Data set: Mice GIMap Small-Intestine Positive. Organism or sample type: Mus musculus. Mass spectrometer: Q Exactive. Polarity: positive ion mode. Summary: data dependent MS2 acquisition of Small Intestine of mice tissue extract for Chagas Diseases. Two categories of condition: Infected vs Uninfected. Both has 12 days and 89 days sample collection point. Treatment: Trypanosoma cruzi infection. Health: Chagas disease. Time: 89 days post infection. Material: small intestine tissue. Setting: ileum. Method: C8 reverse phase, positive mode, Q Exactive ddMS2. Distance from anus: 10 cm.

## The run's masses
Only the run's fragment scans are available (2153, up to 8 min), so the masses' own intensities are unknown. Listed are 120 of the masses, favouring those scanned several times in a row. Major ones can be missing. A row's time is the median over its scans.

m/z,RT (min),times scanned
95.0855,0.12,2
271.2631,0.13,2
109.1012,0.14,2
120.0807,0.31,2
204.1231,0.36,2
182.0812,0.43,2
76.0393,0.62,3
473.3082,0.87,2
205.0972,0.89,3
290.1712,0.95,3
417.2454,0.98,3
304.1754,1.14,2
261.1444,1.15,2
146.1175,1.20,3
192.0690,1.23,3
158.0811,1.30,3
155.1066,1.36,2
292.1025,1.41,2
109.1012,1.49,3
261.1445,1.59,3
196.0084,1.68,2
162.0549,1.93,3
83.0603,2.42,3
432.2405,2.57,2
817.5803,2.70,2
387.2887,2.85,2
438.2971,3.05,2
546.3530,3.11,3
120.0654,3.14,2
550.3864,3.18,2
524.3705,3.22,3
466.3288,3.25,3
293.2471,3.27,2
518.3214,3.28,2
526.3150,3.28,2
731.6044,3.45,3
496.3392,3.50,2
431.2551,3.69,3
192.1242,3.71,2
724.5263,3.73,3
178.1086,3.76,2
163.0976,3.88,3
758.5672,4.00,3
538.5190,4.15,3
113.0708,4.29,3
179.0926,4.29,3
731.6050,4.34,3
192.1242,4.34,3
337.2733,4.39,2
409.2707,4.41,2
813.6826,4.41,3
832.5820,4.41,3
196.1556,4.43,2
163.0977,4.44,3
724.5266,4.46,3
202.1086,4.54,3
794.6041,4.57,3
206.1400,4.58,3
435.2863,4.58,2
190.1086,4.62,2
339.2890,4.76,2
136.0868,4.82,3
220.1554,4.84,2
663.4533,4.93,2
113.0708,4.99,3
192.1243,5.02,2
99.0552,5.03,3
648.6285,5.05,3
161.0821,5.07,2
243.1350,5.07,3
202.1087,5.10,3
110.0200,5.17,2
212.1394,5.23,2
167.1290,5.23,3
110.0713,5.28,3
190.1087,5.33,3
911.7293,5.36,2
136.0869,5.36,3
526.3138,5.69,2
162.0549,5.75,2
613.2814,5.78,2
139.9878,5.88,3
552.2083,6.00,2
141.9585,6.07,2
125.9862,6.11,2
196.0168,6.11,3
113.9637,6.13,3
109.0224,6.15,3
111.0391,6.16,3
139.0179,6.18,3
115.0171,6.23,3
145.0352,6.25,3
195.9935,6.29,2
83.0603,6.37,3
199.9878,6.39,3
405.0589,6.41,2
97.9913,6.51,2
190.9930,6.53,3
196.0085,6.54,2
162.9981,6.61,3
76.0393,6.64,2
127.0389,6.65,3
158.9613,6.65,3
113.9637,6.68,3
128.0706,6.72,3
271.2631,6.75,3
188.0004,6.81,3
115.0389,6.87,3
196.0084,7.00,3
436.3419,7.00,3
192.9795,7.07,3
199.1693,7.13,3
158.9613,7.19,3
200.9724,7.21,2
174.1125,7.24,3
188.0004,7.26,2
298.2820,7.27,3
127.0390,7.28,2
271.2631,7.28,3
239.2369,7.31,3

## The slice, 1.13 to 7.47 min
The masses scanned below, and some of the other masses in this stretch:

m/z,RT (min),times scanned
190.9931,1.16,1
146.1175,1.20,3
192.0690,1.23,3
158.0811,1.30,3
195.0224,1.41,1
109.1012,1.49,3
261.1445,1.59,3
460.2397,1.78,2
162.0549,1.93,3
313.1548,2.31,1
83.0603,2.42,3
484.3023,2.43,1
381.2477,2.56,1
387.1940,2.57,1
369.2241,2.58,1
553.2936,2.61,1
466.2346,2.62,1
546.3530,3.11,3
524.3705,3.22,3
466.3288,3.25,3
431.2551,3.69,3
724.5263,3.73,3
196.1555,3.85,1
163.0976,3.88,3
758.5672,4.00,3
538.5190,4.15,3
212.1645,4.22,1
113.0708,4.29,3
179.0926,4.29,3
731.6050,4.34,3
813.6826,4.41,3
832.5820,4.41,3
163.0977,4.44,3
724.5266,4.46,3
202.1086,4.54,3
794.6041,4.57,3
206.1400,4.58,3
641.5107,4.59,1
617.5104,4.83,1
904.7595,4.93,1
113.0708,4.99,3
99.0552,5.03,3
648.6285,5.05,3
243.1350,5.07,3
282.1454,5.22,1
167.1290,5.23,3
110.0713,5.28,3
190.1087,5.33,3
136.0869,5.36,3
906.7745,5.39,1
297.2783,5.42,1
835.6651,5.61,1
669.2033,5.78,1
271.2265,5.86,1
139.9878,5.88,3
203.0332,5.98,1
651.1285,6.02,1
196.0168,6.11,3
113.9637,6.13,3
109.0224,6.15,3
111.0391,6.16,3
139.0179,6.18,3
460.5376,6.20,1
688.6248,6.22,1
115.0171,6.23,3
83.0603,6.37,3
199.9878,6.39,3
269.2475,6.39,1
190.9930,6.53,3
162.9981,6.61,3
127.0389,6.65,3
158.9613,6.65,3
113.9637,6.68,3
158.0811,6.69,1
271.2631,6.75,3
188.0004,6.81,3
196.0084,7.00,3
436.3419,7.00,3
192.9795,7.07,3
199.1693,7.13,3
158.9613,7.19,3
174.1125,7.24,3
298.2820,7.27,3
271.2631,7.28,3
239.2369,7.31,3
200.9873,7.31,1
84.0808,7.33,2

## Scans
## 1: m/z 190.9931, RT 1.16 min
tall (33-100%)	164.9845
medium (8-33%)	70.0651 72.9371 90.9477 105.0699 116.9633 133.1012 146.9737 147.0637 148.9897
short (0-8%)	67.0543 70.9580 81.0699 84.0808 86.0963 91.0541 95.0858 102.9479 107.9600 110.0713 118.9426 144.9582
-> Likely inorganic or metal-containing ion. A better scan would help confirm this. Confidence 0.78.

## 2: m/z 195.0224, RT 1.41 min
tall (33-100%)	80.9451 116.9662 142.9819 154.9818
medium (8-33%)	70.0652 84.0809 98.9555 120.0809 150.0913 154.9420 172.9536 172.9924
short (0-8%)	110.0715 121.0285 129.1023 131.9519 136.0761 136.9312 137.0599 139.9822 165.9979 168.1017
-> Unassigned.

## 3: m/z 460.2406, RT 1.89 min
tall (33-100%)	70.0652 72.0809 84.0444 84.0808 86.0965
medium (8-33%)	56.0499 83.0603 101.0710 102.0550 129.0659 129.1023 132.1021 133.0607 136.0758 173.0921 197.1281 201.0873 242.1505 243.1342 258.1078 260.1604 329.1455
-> Ion C19H34N5O8+, likely [M+H]+ of C19H33N5O8; structure open. Confidence 0.82.
Peaks:
  56.0499: C3H6N+
  70.0652: C4H8N+
  72.0809: C4H10N+
  83.0603: C4H7N2+
  84.0444: C4H6NO+
  84.0808: C5H10N+
  86.0965: C5H12N+
  101.0710: C4H9N2O+
  102.0550: C4H8NO2+
  129.0659: C5H9N2O2+
  129.1023: C6H13N2O+
  132.1021: C6H14NO2+
  133.0607: C4H9N2O3+
  136.0758: C8H10NO+
  173.0921: C7H13N2O3+
  197.1281: C10H17N2O2+
  201.0873: C8H13N2O4+
  242.1505: C11H20N3O3+
  243.1342: C11H19N2O4+
  258.1078: C10H16N3O5+
  260.1604: C11H22N3O4+
  329.1455: C13H21N4O6+

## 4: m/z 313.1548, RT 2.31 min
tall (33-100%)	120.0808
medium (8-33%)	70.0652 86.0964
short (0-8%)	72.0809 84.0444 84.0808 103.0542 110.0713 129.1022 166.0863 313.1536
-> [M+H]+ of C18H20N2O3. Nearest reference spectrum Phe-Phe, NC(Cc1ccccc1)C(=O)NC(Cc1ccccc1)C(=O)O; the fit is partial, so an isomer is as likely.
Peaks:
  103.0542: C8H7+
  120.0808: C8H10N+
  166.0863: C9H12NO2+
  313.1536: C18H21N2O3+ precursor

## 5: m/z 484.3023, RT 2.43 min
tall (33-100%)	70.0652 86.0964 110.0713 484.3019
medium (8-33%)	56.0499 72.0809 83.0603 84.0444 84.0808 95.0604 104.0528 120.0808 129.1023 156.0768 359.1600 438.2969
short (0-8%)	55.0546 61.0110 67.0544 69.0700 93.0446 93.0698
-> Neutral losses: CH2O2 to 438.2969. Formula candidates: C24H42N3O7+ 0.50. If right, neutral C24H41N3O7, [M+H]+. Under C24H42N3O7+: peaks explained: 438.2969 C23H40N3O5+, 156.0768 C6H10N3O2+, 129.1023 C6H13N2O+, 120.0808 C8H10N+, 110.0713 C5H8N3+, 95.0604 C5H7N2+, 93.0698 C7H9+, 93.0446 C5H5N2+, 86.0964 C5H12N+, 84.0808 C5H10N+, 84.0444 C4H6NO+, 83.0603 C4H7N2+, 72.0809 C4H10N+, 70.0652 C4H8N+, 69.0700 C5H9+, 67.0544 C5H7+, 56.0499 C3H6N+, 55.0546 C4H7+.

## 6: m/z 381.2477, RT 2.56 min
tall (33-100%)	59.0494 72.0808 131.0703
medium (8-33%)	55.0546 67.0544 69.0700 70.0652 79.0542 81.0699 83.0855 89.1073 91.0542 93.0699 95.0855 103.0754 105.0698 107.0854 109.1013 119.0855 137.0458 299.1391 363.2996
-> Small ions: 137.0458 C5H5N4O+, 131.0703 C6H11O3+, 119.0855 C9H11+, 109.1013 C8H13+, 107.0854 C8H11+, 105.0698 C8H9+, 103.0754 C5H11O2+, 95.0855 C7H11+, 93.0699 C7H9+, 91.0542 C7H7+, 89.1073 C4H13N2+, 83.0855 C6H11+, 81.0699 C6H9+, 79.0542 C6H7+, 72.0808 C4H10N+, 70.0652 C4H8N+, 69.0700 C5H9+, 67.0544 C5H7+, 59.0494 C3H7O+, 55.0546 C4H7+.

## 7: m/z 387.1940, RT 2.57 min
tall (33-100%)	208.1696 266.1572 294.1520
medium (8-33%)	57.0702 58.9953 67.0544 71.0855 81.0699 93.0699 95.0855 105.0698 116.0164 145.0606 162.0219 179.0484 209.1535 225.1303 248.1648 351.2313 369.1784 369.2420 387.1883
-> Tentative composition C18H31N2O5S+. Confidence 0.53.
Peaks:
  57.0702: C4H9+
  58.9953: C2H3S+
  67.0544: C5H7+
  71.0855: C5H11+
  81.0699: C6H9+
  93.0699: C7H9+
  95.0855: C7H11+
  105.0698: C8H9+
  116.0164: C4H6NOS+
  145.0606: C5H9N2O3+
  162.0219: C5H8NO3S+
  208.1696: C13H22NO+
  209.1535: C13H21O2+
  225.1303: C13H21OS+
  248.1648: C15H22NO2+
  266.1572: C15H24NOS+
  294.1520: C16H24NO2S+ (loss of C2H7NO3)

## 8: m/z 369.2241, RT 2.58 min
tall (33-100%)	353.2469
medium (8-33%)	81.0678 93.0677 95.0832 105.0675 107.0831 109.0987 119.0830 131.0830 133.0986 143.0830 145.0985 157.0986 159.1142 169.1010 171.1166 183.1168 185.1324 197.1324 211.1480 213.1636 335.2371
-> Tentative composition C18H34NaO6+. A better scan would help confirm this. Confidence 0.69.
Possible structures for C18H34O6 [M+Na]+ (probability):
  Sorbitan monolaurate, CCCCCCCCCCCC(=O)OCC(O)C1OCC(O)C1O, p=0.11
  something else, p=0.89
Peaks:
  169.1010: C13H13+
  171.1166: C13H15+
  183.1168: C14H15+
  185.1324: C14H17+
  197.1324: C15H17+
  211.1480: C16H19+
  213.1636: C16H21+

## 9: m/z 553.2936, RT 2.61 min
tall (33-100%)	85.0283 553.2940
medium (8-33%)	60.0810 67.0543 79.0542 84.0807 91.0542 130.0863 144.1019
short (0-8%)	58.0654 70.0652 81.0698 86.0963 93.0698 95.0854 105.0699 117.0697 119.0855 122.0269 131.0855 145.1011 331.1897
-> Small ions: 144.1019 C7H14NO2+, 131.0855 C10H11+, 130.0863 C6H12NO2+, 119.0855 C9H11+, 117.0697 C9H9+, 105.0699 C8H9+, 93.0698 C7H9+, 91.0542 C7H7+, 86.0963 C5H12N+, 85.0283 C4H5O2+, 84.0807 C5H10N+, 81.0698 C6H9+, 79.0542 C6H7+, 67.0543 C5H7+, 60.0810 C3H10N+. Formula candidates: C28H45N2O7S+ 0.47.

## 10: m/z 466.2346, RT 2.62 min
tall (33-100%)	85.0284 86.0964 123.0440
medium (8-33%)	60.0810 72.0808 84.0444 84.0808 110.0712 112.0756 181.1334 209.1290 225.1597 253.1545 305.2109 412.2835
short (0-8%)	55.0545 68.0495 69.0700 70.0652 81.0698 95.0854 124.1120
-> Small ions: 124.1120 C8H14N+, 123.0440 C7H7O2+, 112.0756 C6H10NO+, 110.0712 C5H8N3+, 95.0854 C7H11+, 86.0964 C5H12N+, 85.0284 C4H5O2+, 84.0808 C5H10N+, 84.0444 C4H6NO+, 81.0698 C6H9+, 72.0808 C4H10N+, 70.0652 C4H8N+, 69.0700 C5H9+, 68.0495 C4H6N+, 60.0810 C3H10N+, 55.0545 C4H7+.

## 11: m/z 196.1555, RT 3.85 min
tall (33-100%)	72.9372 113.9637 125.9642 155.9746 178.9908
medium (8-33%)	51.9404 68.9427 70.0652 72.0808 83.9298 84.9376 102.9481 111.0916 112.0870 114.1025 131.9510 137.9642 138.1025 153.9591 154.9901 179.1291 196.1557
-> Tentative composition C9H18N5+. A better scan would help confirm this. Much of the strong signal is not assigned to this ion.

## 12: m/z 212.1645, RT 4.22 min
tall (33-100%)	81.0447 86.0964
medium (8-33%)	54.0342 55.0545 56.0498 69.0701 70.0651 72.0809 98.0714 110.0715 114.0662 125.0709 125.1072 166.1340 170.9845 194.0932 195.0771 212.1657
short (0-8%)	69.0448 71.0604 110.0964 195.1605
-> Tentative composition C12H22NO2+.

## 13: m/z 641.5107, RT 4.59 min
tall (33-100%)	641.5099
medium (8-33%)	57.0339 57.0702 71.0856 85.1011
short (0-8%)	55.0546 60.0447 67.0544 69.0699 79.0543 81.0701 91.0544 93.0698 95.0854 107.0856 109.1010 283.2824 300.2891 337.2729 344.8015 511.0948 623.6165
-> Tentative composition C39H70NaO5+.
Peaks:
  55.0546: C4H7+
  57.0339: C3H5O+
  57.0702: C4H9+
  67.0544: C5H7+
  69.0699: C5H9+
  71.0856: C5H11+
  81.0701: C6H9+
  85.1011: C6H13+
  91.0544: C7H7+
  93.0698: C7H9+
  95.0854: C7H11+
  107.0856: C8H11+
  109.1010: C8H13+
  337.2729: C21H37O3+
  641.5099: C39H70NaO5+ precursor

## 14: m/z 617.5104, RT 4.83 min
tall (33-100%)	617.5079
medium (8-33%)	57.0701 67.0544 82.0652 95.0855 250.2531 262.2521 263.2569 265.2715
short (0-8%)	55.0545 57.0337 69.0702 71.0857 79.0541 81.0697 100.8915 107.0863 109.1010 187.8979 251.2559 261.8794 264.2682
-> The ion is C37H70NaO5+. Another ion of the same compound would help confirm this.

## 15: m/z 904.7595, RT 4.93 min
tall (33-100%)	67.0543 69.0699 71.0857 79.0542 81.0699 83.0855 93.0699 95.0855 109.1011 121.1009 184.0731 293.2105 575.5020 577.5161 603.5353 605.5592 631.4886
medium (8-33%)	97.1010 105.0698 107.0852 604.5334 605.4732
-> Small ions: 121.1009 C9H13+, 109.1011 C8H13+, 107.0852 C8H11+, 105.0698 C8H9+, 97.1010 C7H13+, 95.0855 C7H11+, 93.0699 C7H9+, 83.0855 C6H11+, 81.0699 C6H9+, 79.0542 C6H7+, 71.0857 C5H11+, 69.0699 C5H9+, 67.0543 C5H7+.

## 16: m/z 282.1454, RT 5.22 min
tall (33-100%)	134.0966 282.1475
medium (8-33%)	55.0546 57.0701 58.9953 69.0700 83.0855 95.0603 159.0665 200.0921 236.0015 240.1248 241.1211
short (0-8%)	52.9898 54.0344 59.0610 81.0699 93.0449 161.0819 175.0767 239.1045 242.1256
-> Small ions: 159.0665 C8H7N4+, 134.0966 C9H12N+, 95.0603 C5H7N2+, 93.0449 C5H5N2+, 83.0855 C6H11+, 81.0699 C6H9+, 69.0700 C5H9+, 59.0610 C2H7N2+, 57.0701 C4H9+, 55.0546 C4H7+, 54.0344 C3H4N+.

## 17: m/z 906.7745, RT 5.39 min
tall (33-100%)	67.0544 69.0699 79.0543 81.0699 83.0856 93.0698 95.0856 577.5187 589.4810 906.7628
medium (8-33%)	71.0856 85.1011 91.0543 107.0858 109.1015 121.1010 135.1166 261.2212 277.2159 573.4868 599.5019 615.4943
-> Tentative composition C55H104NO8+.
Peaks:
  67.0544: C5H7+
  69.0699: C5H9+
  71.0856: C5H11+
  79.0543: C6H7+
  81.0699: C6H9+
  83.0856: C6H11+
  85.1011: C6H13+
  91.0543: C7H7+
  93.0698: C7H9+
  95.0856: C7H11+
  107.0858: C8H11+
  109.1015: C8H13+
  121.1010: C9H13+
  135.1166: C10H15+
  261.2212: C18H29O+
  277.2159: C18H29O2+
  573.4868: C37H65O4+
  577.5187: C37H69O4+
  589.4810: C37H65O5+

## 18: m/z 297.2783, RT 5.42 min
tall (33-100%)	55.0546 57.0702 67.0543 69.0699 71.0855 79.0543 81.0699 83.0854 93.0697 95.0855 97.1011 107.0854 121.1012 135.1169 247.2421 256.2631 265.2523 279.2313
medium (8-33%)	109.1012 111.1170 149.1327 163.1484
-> A weak lead: FA 18:1 methyl ester, C19H36O2, [M+H]+. Confidence 0.64.
Peaks:
  55.0546: C4H7+
  57.0702: C4H9+
  67.0543: C5H7+
  69.0699: C5H9+
  71.0855: C5H11+
  79.0543: C6H7+
  81.0699: C6H9+
  83.0854: C6H11+
  93.0697: C7H9+
  95.0855: C7H11+
  97.1011: C7H13+
  107.0854: C8H11+
  109.1012: C8H13+
  111.1170: C8H15+
  121.1012: C9H13+
  135.1169: C10H15+
  149.1327: C11H17+
  163.1484: C12H19+
  247.2421: C18H31+
  265.2523: C18H33O+ (loss of CH4O)

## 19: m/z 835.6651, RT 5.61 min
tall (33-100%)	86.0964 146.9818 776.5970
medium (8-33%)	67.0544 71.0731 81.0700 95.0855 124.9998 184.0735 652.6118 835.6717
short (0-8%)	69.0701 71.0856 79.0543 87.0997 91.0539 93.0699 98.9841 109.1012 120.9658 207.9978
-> Ion C47H93N2NaO6P+, likely [M+Na]+ of C47H93N2O6P; structure open. Confidence 0.89. Class: Sphingolipids.
Peaks:
  67.0544: C5H7+
  69.0701: C5H9+
  79.0543: C6H7+
  81.0700: C6H9+
  86.0964: C5H12N+
  93.0699: C7H9+
  95.0855: C7H11+
  146.9818: C2H5NaO4P+
  207.9978: C3H8NNaO6P+
  835.6717: C47H93N2NaO6P+ precursor

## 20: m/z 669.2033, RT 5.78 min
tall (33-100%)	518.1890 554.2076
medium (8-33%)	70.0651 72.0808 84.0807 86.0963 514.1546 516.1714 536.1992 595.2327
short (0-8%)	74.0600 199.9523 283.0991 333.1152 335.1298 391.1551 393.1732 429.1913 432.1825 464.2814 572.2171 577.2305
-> Small ions: 86.0963 C5H12N+, 84.0807 C5H10N+, 74.0600 C3H8NO+, 72.0808 C4H10N+, 70.0651 C4H8N+.

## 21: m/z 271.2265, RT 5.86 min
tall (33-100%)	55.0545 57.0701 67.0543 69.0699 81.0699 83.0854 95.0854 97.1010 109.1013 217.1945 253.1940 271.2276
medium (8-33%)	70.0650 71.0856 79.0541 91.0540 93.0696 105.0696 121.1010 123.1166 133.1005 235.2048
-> Neutral losses: 2 H2O to 235.2048, 3 H2O to 217.1945. Small ions: 123.1166 C9H15+, 109.1013 C8H13+, 97.1010 C7H13+, 95.0854 C7H11+, 83.0854 C6H11+, 81.0699 C6H9+, 71.0856 C5H11+, 70.0650 C4H8N+, 69.0699 C5H9+, 67.0543 C5H7+, 57.0701 C4H9+, 55.0545 C4H7+.

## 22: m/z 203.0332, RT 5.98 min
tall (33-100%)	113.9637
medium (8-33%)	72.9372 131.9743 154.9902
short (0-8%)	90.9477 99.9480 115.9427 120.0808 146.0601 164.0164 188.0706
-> Likely inorganic or metal-containing ion. Confidence 0.80.

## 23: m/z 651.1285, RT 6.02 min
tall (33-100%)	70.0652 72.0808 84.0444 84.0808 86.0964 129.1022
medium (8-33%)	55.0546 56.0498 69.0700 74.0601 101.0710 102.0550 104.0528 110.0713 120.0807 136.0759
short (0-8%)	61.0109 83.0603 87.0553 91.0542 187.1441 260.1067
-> Small ions: 136.0759 C8H10NO+, 129.1022 C6H13N2O+, 120.0807 C8H10N+, 110.0713 C5H8N3+, 102.0550 C4H8NO2+, 101.0710 C4H9N2O+, 91.0542 C7H7+, 87.0553 C3H7N2O+, 86.0964 C5H12N+, 84.0808 C5H10N+, 84.0444 C4H6NO+, 83.0603 C4H7N2+, 74.0601 C3H8NO+, 72.0808 C4H10N+, 70.0652 C4H8N+, 69.0700 C5H9+, 56.0498 C3H6N+, 55.0546 C4H7+.

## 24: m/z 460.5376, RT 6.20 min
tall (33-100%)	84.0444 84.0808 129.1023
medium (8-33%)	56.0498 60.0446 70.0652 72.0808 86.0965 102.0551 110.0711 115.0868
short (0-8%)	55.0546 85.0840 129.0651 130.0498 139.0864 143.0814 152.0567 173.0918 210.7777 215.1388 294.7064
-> Small ions: 129.1023 C6H13N2O+, 115.0868 C5H11N2O+, 110.0711 C5H8N3+, 102.0551 C4H8NO2+, 86.0965 C5H12N+, 84.0808 C5H10N+, 84.0444 C4H6NO+, 72.0808 C4H10N+, 70.0652 C4H8N+, 60.0446 C2H6NO+, 56.0498 C3H6N+.

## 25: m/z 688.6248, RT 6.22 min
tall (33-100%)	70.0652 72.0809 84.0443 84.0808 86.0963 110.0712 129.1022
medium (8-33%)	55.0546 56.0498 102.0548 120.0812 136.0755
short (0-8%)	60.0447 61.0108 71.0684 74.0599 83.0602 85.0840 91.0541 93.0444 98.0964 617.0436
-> Small ions: 136.0755 C8H10NO+, 129.1022 C6H13N2O+, 120.0812 C8H10N+, 110.0712 C5H8N3+, 102.0548 C4H8NO2+, 86.0963 C5H12N+, 84.0808 C5H10N+, 84.0443 C4H6NO+, 72.0809 C4H10N+, 70.0652 C4H8N+, 56.0498 C3H6N+, 55.0546 C4H7+.

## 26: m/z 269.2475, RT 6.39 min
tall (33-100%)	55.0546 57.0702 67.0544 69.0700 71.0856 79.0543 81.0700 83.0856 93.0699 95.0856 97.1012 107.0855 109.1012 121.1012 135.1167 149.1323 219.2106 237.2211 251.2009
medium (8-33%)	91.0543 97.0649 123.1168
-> Neutral losses: CH4O to 237.2211. Small ions: 123.1168 C9H15+, 109.1012 C8H13+, 97.1012 C7H13+, 97.0649 C6H9O+, 95.0856 C7H11+, 83.0856 C6H11+, 81.0700 C6H9+, 71.0856 C5H11+, 69.0700 C5H9+, 67.0544 C5H7+, 57.0702 C4H9+, 55.0546 C4H7+.

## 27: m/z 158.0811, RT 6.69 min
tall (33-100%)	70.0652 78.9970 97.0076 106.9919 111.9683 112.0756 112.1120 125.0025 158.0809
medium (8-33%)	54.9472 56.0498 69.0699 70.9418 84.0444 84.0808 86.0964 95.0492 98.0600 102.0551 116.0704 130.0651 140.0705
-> The ion is C7H12NO3+.

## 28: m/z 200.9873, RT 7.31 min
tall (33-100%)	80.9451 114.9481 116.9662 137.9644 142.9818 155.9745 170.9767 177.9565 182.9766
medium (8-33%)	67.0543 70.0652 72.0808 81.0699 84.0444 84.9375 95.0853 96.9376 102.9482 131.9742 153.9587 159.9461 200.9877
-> Likely inorganic or metal-containing ion. Confidence 0.80.

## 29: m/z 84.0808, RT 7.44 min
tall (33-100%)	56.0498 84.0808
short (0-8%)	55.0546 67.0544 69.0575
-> The ion is C5H10N+. A better scan would help confirm this. Confidence 0.98.
Peaks:
  55.0546: C4H7+ (loss of CH3N)
  56.0498: C3H6N+ (loss of C2H4)
  67.0544: C5H7+ (loss of NH3)
  84.0808: C5H10N+ precursor

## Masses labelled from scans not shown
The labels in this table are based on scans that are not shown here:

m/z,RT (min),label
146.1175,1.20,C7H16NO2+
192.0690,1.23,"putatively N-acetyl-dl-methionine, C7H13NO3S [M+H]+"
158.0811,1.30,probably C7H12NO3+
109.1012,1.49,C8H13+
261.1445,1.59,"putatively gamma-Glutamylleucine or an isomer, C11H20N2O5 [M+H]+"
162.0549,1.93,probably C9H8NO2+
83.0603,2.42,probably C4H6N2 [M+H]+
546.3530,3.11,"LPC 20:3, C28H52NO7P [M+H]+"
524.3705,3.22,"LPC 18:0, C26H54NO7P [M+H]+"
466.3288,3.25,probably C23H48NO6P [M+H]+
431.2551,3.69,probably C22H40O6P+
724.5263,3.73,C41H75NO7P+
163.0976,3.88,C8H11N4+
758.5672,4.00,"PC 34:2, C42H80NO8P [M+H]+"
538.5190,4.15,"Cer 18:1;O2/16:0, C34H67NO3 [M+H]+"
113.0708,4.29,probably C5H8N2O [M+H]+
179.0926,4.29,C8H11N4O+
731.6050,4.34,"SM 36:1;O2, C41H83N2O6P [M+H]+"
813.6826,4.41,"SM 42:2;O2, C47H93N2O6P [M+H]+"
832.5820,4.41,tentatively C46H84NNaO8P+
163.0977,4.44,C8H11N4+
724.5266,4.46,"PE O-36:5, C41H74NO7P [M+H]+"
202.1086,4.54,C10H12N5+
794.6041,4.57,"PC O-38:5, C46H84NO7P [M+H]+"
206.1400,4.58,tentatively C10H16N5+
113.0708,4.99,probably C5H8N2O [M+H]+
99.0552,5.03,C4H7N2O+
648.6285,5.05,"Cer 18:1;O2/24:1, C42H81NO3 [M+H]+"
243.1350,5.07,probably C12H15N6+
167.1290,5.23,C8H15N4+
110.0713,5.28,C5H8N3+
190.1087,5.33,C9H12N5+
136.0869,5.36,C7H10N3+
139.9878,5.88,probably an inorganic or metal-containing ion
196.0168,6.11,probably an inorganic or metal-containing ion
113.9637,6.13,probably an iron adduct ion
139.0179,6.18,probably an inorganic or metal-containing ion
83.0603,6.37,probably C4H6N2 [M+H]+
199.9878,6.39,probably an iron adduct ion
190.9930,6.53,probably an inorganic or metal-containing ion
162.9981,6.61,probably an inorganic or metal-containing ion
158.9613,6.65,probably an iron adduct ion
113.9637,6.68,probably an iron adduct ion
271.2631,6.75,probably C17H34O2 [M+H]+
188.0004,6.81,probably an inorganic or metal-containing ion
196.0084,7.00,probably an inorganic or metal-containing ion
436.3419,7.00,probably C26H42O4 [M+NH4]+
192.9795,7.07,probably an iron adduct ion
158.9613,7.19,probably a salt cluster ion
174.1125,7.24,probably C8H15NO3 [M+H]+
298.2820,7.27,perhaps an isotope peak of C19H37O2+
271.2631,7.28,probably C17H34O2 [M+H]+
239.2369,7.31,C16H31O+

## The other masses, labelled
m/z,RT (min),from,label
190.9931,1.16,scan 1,probably an inorganic or metal-containing ion
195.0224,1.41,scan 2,no label
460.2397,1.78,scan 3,probably C19H33N5O8 [M+H]+
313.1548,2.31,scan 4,"tentatively Phe-Phe or an isomer, C18H20N2O3 [M+H]+"
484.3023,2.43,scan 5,no label
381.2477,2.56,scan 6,no label
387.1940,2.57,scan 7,tentatively C18H31N2O5S+
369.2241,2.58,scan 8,tentatively C18H34NaO6+
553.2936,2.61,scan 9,no label
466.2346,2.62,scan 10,no label
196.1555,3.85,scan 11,tentatively C9H18N5+ (the spectrum may be mixed)
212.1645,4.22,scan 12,tentatively C12H22NO2+
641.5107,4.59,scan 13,tentatively C39H70NaO5+
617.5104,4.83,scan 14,probably C37H70NaO5+
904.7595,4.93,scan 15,no label
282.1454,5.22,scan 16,no label
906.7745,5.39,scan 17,tentatively C55H104NO8+
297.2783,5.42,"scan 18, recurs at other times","tentatively FA 18:1 methyl ester, C19H36O2 [M+H]+ (perhaps background, or a peak's tail)"
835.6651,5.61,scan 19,probably C47H93N2O6P [M+Na]+
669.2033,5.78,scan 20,no label
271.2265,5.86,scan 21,no label
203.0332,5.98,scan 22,probably an inorganic or metal-containing ion
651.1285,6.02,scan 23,no label
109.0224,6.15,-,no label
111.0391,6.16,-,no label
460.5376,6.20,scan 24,no label
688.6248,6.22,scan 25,no label
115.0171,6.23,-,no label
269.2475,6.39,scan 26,no label
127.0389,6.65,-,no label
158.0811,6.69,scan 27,probably C7H12NO3+
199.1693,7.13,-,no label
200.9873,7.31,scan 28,probably an inorganic or metal-containing ion
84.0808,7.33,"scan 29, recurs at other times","probably C5H10N+ (perhaps background, or a peak's tail)"